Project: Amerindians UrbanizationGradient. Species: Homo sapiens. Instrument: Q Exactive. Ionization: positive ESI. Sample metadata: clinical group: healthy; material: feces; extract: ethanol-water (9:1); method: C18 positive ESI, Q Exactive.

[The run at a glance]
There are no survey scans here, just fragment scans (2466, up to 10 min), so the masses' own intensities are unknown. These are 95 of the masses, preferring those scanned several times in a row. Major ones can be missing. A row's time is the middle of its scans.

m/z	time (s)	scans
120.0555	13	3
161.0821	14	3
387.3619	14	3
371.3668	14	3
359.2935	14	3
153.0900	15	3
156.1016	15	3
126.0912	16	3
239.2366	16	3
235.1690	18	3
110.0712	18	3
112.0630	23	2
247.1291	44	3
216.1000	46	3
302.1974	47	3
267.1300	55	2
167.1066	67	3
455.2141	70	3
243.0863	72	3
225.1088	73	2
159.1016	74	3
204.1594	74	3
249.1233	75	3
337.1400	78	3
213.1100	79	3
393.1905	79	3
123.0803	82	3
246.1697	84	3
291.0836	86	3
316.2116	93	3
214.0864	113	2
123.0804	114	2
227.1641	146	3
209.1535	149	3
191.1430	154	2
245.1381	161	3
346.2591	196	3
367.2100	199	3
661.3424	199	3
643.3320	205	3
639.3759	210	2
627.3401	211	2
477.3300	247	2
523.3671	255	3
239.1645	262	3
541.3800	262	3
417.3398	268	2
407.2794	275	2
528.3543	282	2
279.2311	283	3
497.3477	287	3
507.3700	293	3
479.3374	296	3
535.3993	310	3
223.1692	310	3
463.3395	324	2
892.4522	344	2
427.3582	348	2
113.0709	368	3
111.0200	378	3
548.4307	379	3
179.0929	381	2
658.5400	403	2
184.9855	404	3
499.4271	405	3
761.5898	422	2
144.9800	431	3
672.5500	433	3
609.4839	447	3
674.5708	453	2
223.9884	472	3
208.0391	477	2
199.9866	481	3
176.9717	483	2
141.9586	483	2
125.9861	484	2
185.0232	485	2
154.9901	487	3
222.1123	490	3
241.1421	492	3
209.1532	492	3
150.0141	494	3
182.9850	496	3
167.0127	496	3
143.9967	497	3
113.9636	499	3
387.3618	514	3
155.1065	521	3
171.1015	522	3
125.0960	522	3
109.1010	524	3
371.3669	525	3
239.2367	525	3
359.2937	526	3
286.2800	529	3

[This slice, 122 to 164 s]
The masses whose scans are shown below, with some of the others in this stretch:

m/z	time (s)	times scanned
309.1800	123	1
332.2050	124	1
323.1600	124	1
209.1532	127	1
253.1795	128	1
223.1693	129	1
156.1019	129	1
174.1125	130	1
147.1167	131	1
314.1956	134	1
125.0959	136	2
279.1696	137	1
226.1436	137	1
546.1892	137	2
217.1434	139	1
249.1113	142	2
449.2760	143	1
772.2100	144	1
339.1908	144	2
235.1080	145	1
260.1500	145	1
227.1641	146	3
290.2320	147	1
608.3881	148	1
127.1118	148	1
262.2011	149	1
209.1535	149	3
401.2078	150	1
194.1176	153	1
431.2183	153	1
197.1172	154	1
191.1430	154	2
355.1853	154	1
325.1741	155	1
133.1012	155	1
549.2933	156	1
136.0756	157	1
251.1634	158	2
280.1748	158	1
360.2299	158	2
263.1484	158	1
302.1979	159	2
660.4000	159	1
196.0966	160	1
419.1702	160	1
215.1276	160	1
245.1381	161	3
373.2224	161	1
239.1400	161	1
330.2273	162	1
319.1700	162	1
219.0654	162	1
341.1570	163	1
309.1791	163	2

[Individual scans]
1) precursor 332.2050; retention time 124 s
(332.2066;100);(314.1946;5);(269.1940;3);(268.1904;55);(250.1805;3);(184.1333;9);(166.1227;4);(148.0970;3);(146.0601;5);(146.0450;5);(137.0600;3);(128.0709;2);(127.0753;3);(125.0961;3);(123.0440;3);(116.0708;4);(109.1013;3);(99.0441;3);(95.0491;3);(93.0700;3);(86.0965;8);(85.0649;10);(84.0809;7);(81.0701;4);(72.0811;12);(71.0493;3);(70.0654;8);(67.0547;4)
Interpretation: Best ion formula, uncertain: C16H30NO6+. The call may need more than this one scan.
Annotated peaks:
332.2066: C16H30NO6+ precursor
314.1946: C16H28NO5+
268.1904: C15H26NO3+
250.1805: C15H24NO2+
184.1333: C10H18NO2+
166.1227: C10H16NO+
137.0600: C8H9O2+
127.0753: C7H11O2+
125.0961: C8H13O+
123.0440: C7H7O2+
109.1013: C8H13+
99.0441: C5H7O2+
95.0491: C6H7O+
93.0700: C7H9+
85.0649: C5H9O+
81.0701: C6H9+
71.0493: C4H7O+
67.0547: C5H7+

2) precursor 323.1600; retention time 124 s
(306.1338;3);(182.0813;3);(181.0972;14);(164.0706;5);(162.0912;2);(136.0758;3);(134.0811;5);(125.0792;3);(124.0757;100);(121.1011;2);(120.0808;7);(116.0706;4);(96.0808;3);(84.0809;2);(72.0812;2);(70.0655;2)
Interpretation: The ion is C16H23N2O5+. A better scan would help confirm this.
Annotated peaks:
181.0972: C9H13N2O2+
164.0706: C9H10NO2+
134.0811: C5H12NO3+
124.0757: C7H10NO+
120.0808: C8H10N+

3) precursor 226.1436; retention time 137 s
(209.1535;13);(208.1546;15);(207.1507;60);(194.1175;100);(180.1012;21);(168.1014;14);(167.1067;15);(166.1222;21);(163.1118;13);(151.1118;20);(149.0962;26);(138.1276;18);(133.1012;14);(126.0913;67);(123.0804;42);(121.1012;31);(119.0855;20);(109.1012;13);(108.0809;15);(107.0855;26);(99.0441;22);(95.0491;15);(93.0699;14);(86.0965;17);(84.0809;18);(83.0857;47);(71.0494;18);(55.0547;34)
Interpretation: Likely formula C12H19NO3 ([M+H]+, ion C12H20NO3+).
Annotated peaks:
194.1175: C11H16NO2+
180.1012: C10H14NO2+
168.1014: C9H14NO2+
167.1067: C10H15O2+
166.1222: C10H16NO+
163.1118: C11H15O+
151.1118: C10H15O+
149.0962: C10H13O+
138.1276: C9H16N+
126.0913: C7H12NO+
123.0804: C8H11O+
119.0855: C9H11+
109.1012: C8H13+
108.0809: C7H10N+
107.0855: C8H11+
99.0441: C5H7O2+
95.0491: C6H7O+
93.0699: C7H9+
86.0965: C5H12N+
84.0809: C5H10N+
83.0857: C6H11+
71.0494: C4H7O+
55.0547: C4H7+

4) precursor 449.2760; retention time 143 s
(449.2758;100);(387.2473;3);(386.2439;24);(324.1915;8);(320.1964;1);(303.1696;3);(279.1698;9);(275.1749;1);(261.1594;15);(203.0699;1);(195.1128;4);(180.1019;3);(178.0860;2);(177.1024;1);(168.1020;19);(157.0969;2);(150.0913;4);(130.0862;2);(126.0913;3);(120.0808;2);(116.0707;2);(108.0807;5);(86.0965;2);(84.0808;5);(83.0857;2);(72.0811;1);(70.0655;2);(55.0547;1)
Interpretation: Best ion formula, uncertain: C23H37N4O5+. The call may need more than this one scan.
Annotated peaks:
449.2758: C23H37N4O5+ precursor
386.2439: C22H32N3O3+
324.1915: C16H26N3O4+
320.1964: C17H26N3O3+
303.1696: C17H23N2O3+
279.1698: C15H23N2O3+
275.1749: C16H23N2O2+
261.1594: C15H21N2O2+
203.0699: C12H11O3+
195.1128: C10H15N2O2+
180.1019: C10H14NO2+
178.0860: C10H12NO2+
177.1024: C10H13N2O+
168.1020: C9H14NO2+
157.0969: C7H13N2O2+
150.0913: C9H12NO+
130.0862: C6H12NO2+
126.0913: C7H12NO+
120.0808: C8H10N+
116.0707: C5H10NO2+
108.0807: C7H10N+
86.0965: C5H12N+
84.0808: C5H10N+
83.0857: C6H11+
72.0811: C4H10N+
70.0655: C4H8N+
55.0547: C4H7+

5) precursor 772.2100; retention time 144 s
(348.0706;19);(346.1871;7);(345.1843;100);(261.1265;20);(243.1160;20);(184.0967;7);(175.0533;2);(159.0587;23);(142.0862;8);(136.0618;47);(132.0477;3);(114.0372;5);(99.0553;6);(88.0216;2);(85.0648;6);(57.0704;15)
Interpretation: By mass alone: 99.0553 C4H7N2O+, 57.0704 C4H9+.

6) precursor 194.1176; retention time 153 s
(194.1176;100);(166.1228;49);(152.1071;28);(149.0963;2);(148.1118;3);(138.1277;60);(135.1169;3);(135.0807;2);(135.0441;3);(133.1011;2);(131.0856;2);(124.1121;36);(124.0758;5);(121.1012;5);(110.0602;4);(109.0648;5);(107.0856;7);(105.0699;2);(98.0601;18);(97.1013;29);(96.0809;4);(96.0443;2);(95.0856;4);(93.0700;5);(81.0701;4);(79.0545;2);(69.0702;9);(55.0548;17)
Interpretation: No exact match. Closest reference: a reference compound, CC1(C)C2CCC1(C(=O)O)C(=O)C2 ([M+H-H2O]+ 165.0910), shifted by +29.0265 (+CH3N). That gives C11H16NO2+. The scaffold is a hypothesis.
Annotated peaks:
194.1176: C11H16NO2+ precursor
166.1228: C10H16NO+
152.1071: C9H14NO+
148.1118: C10H14N+
138.1277: C9H16N+
124.1121: C8H14N+
124.0758: C7H10NO+
110.0602: C6H8NO+
109.0648: C7H9O+
107.0856: C8H11+
105.0699: C8H9+
98.0601: C5H8NO+
97.1013: C7H13+
96.0809: C6H10N+
95.0856: C7H11+
93.0700: C7H9+
81.0701: C6H9+
79.0545: C6H7+
69.0702: C5H9+
55.0548: C4H7+

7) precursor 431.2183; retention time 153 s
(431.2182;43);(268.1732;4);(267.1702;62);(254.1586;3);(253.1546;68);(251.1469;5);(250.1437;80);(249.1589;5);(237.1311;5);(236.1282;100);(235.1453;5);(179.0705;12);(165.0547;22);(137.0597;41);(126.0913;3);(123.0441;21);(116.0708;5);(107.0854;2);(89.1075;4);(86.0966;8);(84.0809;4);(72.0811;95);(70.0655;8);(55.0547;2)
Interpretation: Likely formula C23H30N2O6 ([M+H]+, ion C23H31N2O6+).
Structure candidates for C23H30N2O6 [M+H]+, most likely first:
COc1cc(CCC(=O)NCCCCNC(=O)CCc2ccc(O)c(O)c2)ccc1O (in silico): 20%
COc1ccc(CCC(=O)NCCCCNC(=O)CCc2ccc(O)c(O)c2)cc1O (in silico): 3%
none of these: 77%
Annotated peaks:
431.2182: C23H31N2O6+ precursor
267.1702: C14H23N2O3+
253.1546: C13H21N2O3+
250.1437: C14H20NO3+
249.1589: C14H21N2O2+
236.1282: C13H18NO3+
235.1453: C13H19N2O2+
179.0705: C10H11O3+
165.0547: C9H9O3+
137.0597: C8H9O2+
123.0441: C7H7O2+
116.0708: C5H10NO2+
86.0966: C5H12N+
72.0811: C4H10N+
70.0655: C4H8N+

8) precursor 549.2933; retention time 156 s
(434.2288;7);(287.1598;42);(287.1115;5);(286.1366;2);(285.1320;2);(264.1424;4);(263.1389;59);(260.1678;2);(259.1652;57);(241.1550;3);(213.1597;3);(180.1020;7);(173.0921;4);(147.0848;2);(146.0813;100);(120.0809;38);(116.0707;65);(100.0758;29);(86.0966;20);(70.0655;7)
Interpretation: Likely formula C27H40N4O8 ([M+H]+, ion C27H41N4O8+).
Annotated peaks:
434.2288: C22H32N3O6+
287.1598: C13H23N2O5+
263.1389: C14H19N2O3+
259.1652: C12H23N2O4+
180.1020: C10H14NO2+
173.0921: C7H13N2O3+
146.0813: C6H12NO3+
120.0809: C8H10N+
116.0707: C5H10NO2+
100.0758: C5H10NO+
86.0966: C5H12N+
70.0655: C4H8N+

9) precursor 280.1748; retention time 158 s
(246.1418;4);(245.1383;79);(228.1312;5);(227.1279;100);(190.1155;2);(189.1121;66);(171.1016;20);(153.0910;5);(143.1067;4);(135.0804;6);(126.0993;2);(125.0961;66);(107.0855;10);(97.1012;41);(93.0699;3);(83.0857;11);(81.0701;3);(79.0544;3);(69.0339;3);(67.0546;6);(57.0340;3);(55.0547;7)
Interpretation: Likely formula C12H22O6 ([M+NH4]+, ion C12H26NO6+).
Annotated peaks:
245.1383: C12H21O5+
227.1279: C12H19O4+
189.1121: C9H17O4+
171.1016: C9H15O3+
153.0910: C9H13O2+
143.1067: C8H15O2+
135.0804: C9H11O+
125.0961: C8H13O+
107.0855: C8H11+
97.1012: C7H13+
83.0857: C6H11+
67.0546: C5H7+
55.0547: C4H7+

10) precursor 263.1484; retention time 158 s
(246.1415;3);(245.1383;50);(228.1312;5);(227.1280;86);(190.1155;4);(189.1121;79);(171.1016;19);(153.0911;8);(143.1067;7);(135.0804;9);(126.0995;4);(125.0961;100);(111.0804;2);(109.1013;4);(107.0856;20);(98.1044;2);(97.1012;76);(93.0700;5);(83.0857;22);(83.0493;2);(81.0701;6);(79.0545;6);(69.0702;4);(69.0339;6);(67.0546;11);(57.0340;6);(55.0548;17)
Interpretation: Appears at about the same time as scan 9, and together they fit one molecule, C12H22O6, as [M+NH4]+ there and [M+H]+ here. Likely the lipid MG 9:1;O2 (C12H22O6, [M+H]+).
Annotated peaks:
245.1383: C12H21O5+
227.1280: C12H19O4+
189.1121: C9H17O4+
171.1016: C9H15O3+
153.0911: C9H13O2+
143.1067: C8H15O2+
135.0804: C9H11O+
125.0961: C8H13O+
107.0856: C8H11+
97.1012: C7H13+
93.0700: C7H9+
83.0857: C6H11+
81.0701: C6H9+
79.0545: C6H7+
69.0339: C4H5O+
67.0546: C5H7+
57.0340: C3H5O+
55.0548: C4H7+

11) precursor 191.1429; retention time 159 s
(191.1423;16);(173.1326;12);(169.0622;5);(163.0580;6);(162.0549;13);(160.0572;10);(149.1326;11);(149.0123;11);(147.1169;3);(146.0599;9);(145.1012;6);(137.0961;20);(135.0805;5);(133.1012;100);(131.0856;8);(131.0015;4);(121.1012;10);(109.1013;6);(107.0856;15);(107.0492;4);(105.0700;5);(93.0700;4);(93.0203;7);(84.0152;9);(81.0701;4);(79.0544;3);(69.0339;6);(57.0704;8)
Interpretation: The ion is C13H19O+.
Structure candidates, most likely first:
CC1=CC(=O)CC(C)(C)C1C=CC(C)O as [M+H-H2O]+: 4%
4-(2,6,6-Trimethylcyclohexa-1,3-dienyl)but-3-en-2-one, CC(=O)C=CC1=C(C)C=CCC1(C)C as [M+H]+: 4%
CC(=O)C=CC1C(C)=CCC(O)C1(C)C as [M+H-H2O]+: 4%
Megastigmatrienone, C=CC=CC1C(C)=CC(=O)CC1(C)C as [M+H]+: 3%
none of these: 85%
Annotated peaks:
191.1423: C13H19O+ precursor
173.1326: C13H17+
149.1326: C11H17+
145.1012: C11H13+
137.0961: C9H13O+
135.0805: C9H11O+
131.0856: C10H11+
109.1013: C8H13+
107.0856: C8H11+
105.0700: C8H9+
81.0701: C6H9+
69.0339: C4H5O+
57.0704: C4H9+

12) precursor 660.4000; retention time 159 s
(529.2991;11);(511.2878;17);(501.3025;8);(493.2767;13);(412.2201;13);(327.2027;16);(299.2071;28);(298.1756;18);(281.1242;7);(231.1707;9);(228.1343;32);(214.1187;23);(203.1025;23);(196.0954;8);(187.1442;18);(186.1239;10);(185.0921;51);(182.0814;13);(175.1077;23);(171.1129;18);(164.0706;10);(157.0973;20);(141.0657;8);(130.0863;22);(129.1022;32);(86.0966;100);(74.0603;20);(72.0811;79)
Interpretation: By mass alone: 141.0657 C6H9N2O2+, 86.0966 C5H12N+, 74.0603 C3H8NO+, 72.0811 C4H10N+.

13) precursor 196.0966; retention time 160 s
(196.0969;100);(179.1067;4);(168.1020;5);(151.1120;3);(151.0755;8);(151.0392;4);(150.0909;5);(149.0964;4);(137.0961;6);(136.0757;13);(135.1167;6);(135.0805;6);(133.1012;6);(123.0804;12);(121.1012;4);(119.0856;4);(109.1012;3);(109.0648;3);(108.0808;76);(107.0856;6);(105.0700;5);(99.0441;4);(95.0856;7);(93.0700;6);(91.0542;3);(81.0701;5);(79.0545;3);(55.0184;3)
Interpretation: The ion is C10H14NO3+.
Annotated peaks:
196.0969: C10H14NO3+ precursor
168.1020: C9H14NO2+
151.0755: C9H11O2+
151.0392: C8H7O3+
150.0909: C9H12NO+
137.0961: C9H13O+
136.0757: C8H10NO+
135.0805: C9H11O+
123.0804: C8H11O+
119.0856: C9H11+
109.1012: C8H13+
108.0808: C7H10N+
107.0856: C8H11+
105.0700: C8H9+
99.0441: C5H7O2+
95.0856: C7H11+
93.0700: C7H9+
81.0701: C6H9+

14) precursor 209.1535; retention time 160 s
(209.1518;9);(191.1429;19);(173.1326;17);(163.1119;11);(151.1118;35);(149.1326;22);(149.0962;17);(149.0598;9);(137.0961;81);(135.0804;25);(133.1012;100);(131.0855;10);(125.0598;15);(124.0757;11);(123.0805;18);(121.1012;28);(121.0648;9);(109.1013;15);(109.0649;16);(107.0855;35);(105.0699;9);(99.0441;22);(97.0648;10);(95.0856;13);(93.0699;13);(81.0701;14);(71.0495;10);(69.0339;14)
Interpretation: The ion is C13H21O2+.
Annotated peaks:
209.1518: C13H21O2+ precursor
191.1429: C13H19O+
173.1326: C13H17+
163.1119: C11H15O+
151.1118: C10H15O+
149.1326: C11H17+
149.0962: C10H13O+
137.0961: C9H13O+
135.0804: C9H11O+
131.0855: C10H11+
125.0598: C7H9O2+
123.0805: C8H11O+
121.0648: C8H9O+
109.1013: C8H13+
109.0649: C7H9O+
107.0855: C8H11+
105.0699: C8H9+
99.0441: C5H7O2+
97.0648: C6H9O+
95.0856: C7H11+
93.0699: C7H9+
81.0701: C6H9+
71.0495: C4H7O+
69.0339: C4H5O+

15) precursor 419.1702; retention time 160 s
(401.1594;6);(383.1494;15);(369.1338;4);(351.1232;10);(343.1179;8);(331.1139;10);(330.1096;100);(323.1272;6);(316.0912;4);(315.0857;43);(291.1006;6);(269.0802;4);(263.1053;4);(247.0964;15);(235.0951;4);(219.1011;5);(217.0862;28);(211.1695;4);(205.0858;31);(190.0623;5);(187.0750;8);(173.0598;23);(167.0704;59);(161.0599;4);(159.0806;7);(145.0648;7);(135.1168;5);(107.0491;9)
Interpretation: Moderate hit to syringaresinol, COc1cc(C2OCC3C(c4cc(OC)c(O)c(OC)c4)OCC23)cc(OC)c1O; C22H26O8 as [M+H]+. The formula is firmer than the structure.
Annotated peaks:
351.1232: C21H19O5+
343.1179: C19H19O6+
330.1096: C18H18O6+•
315.0857: C17H15O6+
291.1006: C19H15O3+
247.0964: C14H15O4+
219.1011: C13H15O3+
217.0862: C13H13O3+
205.0858: C12H13O3+
187.0750: C12H11O2+
173.0598: C11H9O2+
167.0704: C9H11O3+
145.0648: C10H9O+
107.0491: C7H7O+

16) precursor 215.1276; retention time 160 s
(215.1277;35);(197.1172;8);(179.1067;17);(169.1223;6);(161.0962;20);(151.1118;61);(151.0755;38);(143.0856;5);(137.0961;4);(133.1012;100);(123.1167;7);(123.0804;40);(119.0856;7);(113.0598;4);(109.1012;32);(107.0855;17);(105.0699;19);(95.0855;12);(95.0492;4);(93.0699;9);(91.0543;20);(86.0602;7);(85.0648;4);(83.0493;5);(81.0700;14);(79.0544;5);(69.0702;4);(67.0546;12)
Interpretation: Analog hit: FA 12:2;O2 | [M+H]+ | delta -14.0157 | -CH2. That gives C11H18O4 ([M+H]+). The link is tentative.
Annotated peaks:
215.1277: C11H19O4+ precursor
179.1067: C11H15O2+
169.1223: C10H17O2+
161.0962: C11H13O+
151.1118: C10H15O+
143.0856: C11H11+
123.1167: C9H15+
123.0804: C8H11O+
119.0856: C9H11+
113.0598: C6H9O2+
109.1012: C8H13+
107.0855: C8H11+
105.0699: C8H9+
95.0855: C7H11+
95.0492: C6H7O+
93.0699: C7H9+
91.0543: C7H7+
85.0648: C5H9O+
83.0493: C5H7O+
81.0700: C6H9+
79.0544: C6H7+
69.0702: C5H9+
67.0546: C5H7+

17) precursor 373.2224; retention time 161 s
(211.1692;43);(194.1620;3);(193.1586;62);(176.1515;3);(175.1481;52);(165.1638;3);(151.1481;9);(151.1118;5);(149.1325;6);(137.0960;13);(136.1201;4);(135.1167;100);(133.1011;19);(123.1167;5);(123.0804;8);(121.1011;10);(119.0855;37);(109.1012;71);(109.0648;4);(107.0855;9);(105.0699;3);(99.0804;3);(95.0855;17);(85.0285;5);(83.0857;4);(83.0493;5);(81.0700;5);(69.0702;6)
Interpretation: Likely formula C19H32O7 ([M+H]+, ion C19H33O7+). Likely class: Fatty Acyls.
Structure candidates for C19H32O7 [M+H]+, most likely first:
CC1=CC(=O)CC(C)(C)C1CCC(C)OC1OC(CO)C(O)C(O)C1O: 12%
none of these: 88%
Annotated peaks:
211.1692: C13H23O2+
193.1586: C13H21O+
175.1481: C13H19+
151.1481: C11H19+
151.1118: C10H15O+
149.1325: C11H17+
137.0960: C9H13O+
123.1167: C9H15+
123.0804: C8H11O+
119.0855: C9H11+
109.1012: C8H13+
109.0648: C7H9O+
107.0855: C8H11+
95.0855: C7H11+
85.0285: C4H5O2+
83.0493: C5H7O+
81.0700: C6H9+
69.0702: C5H9+

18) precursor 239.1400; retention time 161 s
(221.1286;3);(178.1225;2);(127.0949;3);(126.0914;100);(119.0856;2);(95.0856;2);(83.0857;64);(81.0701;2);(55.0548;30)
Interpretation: The ion is C12H19N2O3+.
Annotated peaks:
126.0914: C7H12NO+
83.0857: C6H11+
55.0548: C4H7+

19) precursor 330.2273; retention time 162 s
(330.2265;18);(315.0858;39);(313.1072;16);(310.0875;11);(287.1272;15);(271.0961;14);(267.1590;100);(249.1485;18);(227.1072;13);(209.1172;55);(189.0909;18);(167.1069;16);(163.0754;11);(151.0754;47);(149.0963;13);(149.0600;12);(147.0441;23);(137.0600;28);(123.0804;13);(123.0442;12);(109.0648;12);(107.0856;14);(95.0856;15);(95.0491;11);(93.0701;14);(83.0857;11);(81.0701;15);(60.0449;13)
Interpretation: Likely formula C17H28O5 ([M+NH4]+, ion C17H32NO5+). A better scan would help confirm this.
Structure candidates for C17H28O5 [M+NH4]+, most likely first:
Arteether, CCOC1OC2OC3(C)CCC4C(C)CCC(C1C)C24OO3: 11%
none of these: 89%
Annotated peaks:
330.2265: C17H32NO5+ precursor
267.1590: C15H23O4+
249.1485: C15H21O3+
167.1069: C10H15O2+
163.0754: C10H11O2+
151.0754: C9H11O2+
149.0963: C10H13O+
149.0600: C9H9O2+
147.0441: C9H7O2+
137.0600: C8H9O2+
123.0804: C8H11O+
123.0442: C7H7O2+
109.0648: C7H9O+
107.0856: C8H11+
95.0856: C7H11+
95.0491: C6H7O+
93.0701: C7H9+
83.0857: C6H11+
81.0701: C6H9+

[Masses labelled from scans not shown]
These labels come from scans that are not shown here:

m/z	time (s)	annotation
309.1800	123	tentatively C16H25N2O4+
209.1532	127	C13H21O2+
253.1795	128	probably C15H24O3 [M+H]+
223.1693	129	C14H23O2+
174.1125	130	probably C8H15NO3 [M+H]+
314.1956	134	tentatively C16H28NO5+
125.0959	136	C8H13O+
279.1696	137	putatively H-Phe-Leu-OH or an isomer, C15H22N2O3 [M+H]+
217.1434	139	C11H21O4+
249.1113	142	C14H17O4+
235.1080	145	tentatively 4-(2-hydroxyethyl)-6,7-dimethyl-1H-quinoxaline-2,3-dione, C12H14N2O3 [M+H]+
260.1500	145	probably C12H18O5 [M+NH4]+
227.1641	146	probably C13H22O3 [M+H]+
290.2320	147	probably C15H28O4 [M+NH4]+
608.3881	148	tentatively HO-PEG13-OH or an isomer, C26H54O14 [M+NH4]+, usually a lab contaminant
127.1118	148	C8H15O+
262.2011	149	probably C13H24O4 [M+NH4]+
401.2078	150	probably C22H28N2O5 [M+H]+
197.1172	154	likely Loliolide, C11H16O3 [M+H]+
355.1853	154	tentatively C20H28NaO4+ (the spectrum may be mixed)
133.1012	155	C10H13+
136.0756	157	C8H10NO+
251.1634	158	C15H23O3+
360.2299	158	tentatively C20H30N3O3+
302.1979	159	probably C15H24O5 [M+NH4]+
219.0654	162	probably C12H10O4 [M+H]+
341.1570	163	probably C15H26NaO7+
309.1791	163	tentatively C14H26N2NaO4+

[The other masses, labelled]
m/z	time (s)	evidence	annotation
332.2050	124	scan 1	tentatively C16H30NO6+
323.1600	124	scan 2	probably C16H23N2O5+
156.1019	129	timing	probably [M+H-H2O]+ of the molecule that gives 174.1125 (C8H15NO3)
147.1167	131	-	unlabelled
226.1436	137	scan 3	probably C12H19NO3 [M+H]+
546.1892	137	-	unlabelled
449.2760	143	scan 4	tentatively C23H37N4O5+
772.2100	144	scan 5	unlabelled
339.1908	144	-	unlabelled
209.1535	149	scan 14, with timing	probably [M+H-H2O]+ of the molecule that gives 227.1641 (C13H22O3)
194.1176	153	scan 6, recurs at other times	C11H16NO2+ (perhaps background, or a peak's tail)
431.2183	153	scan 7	probably C23H30N2O6 [M+H]+
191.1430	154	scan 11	C13H19O+
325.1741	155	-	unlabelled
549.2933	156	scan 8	probably C27H40N4O8 [M+H]+
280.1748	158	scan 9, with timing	probably [M+NH4]+ of the molecule that gives 263.1484 (likely MG 9:1;O2)
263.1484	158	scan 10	likely MG 9:1;O2, C12H22O6 [M+H]+
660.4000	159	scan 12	unlabelled
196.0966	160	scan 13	C10H14NO3+
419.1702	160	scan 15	tentatively syringaresinol or an isomer, C22H26O8 [M+H]+
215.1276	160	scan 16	probably C11H18O4 [M+H]+
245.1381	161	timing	probably [M+H-H2O]+ of the molecule that gives 263.1484 (likely MG 9:1;O2)
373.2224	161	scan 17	probably C19H32O7 [M+H]+
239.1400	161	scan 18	C12H19N2O3+
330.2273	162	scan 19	probably C17H28O5 [M+NH4]+
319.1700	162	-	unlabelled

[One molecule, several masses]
- At 130 s, 2 masses probably come from one molecule, C8H15NO3: 174.1125 [M+H]+ and 156.1019 [M+H-H2O]+.
- At 146 s, 2 masses probably come from one molecule, C13H22O3: 227.1641 [M+H]+ and 209.1535 [M+H-H2O]+.
- At 158 s, 3 masses probably come from one molecule, likely MG 9:1;O2 (C12H22O6): 263.1484 [M+H]+, 280.1748 [M+NH4]+ and 245.1381 [M+H-H2O]+.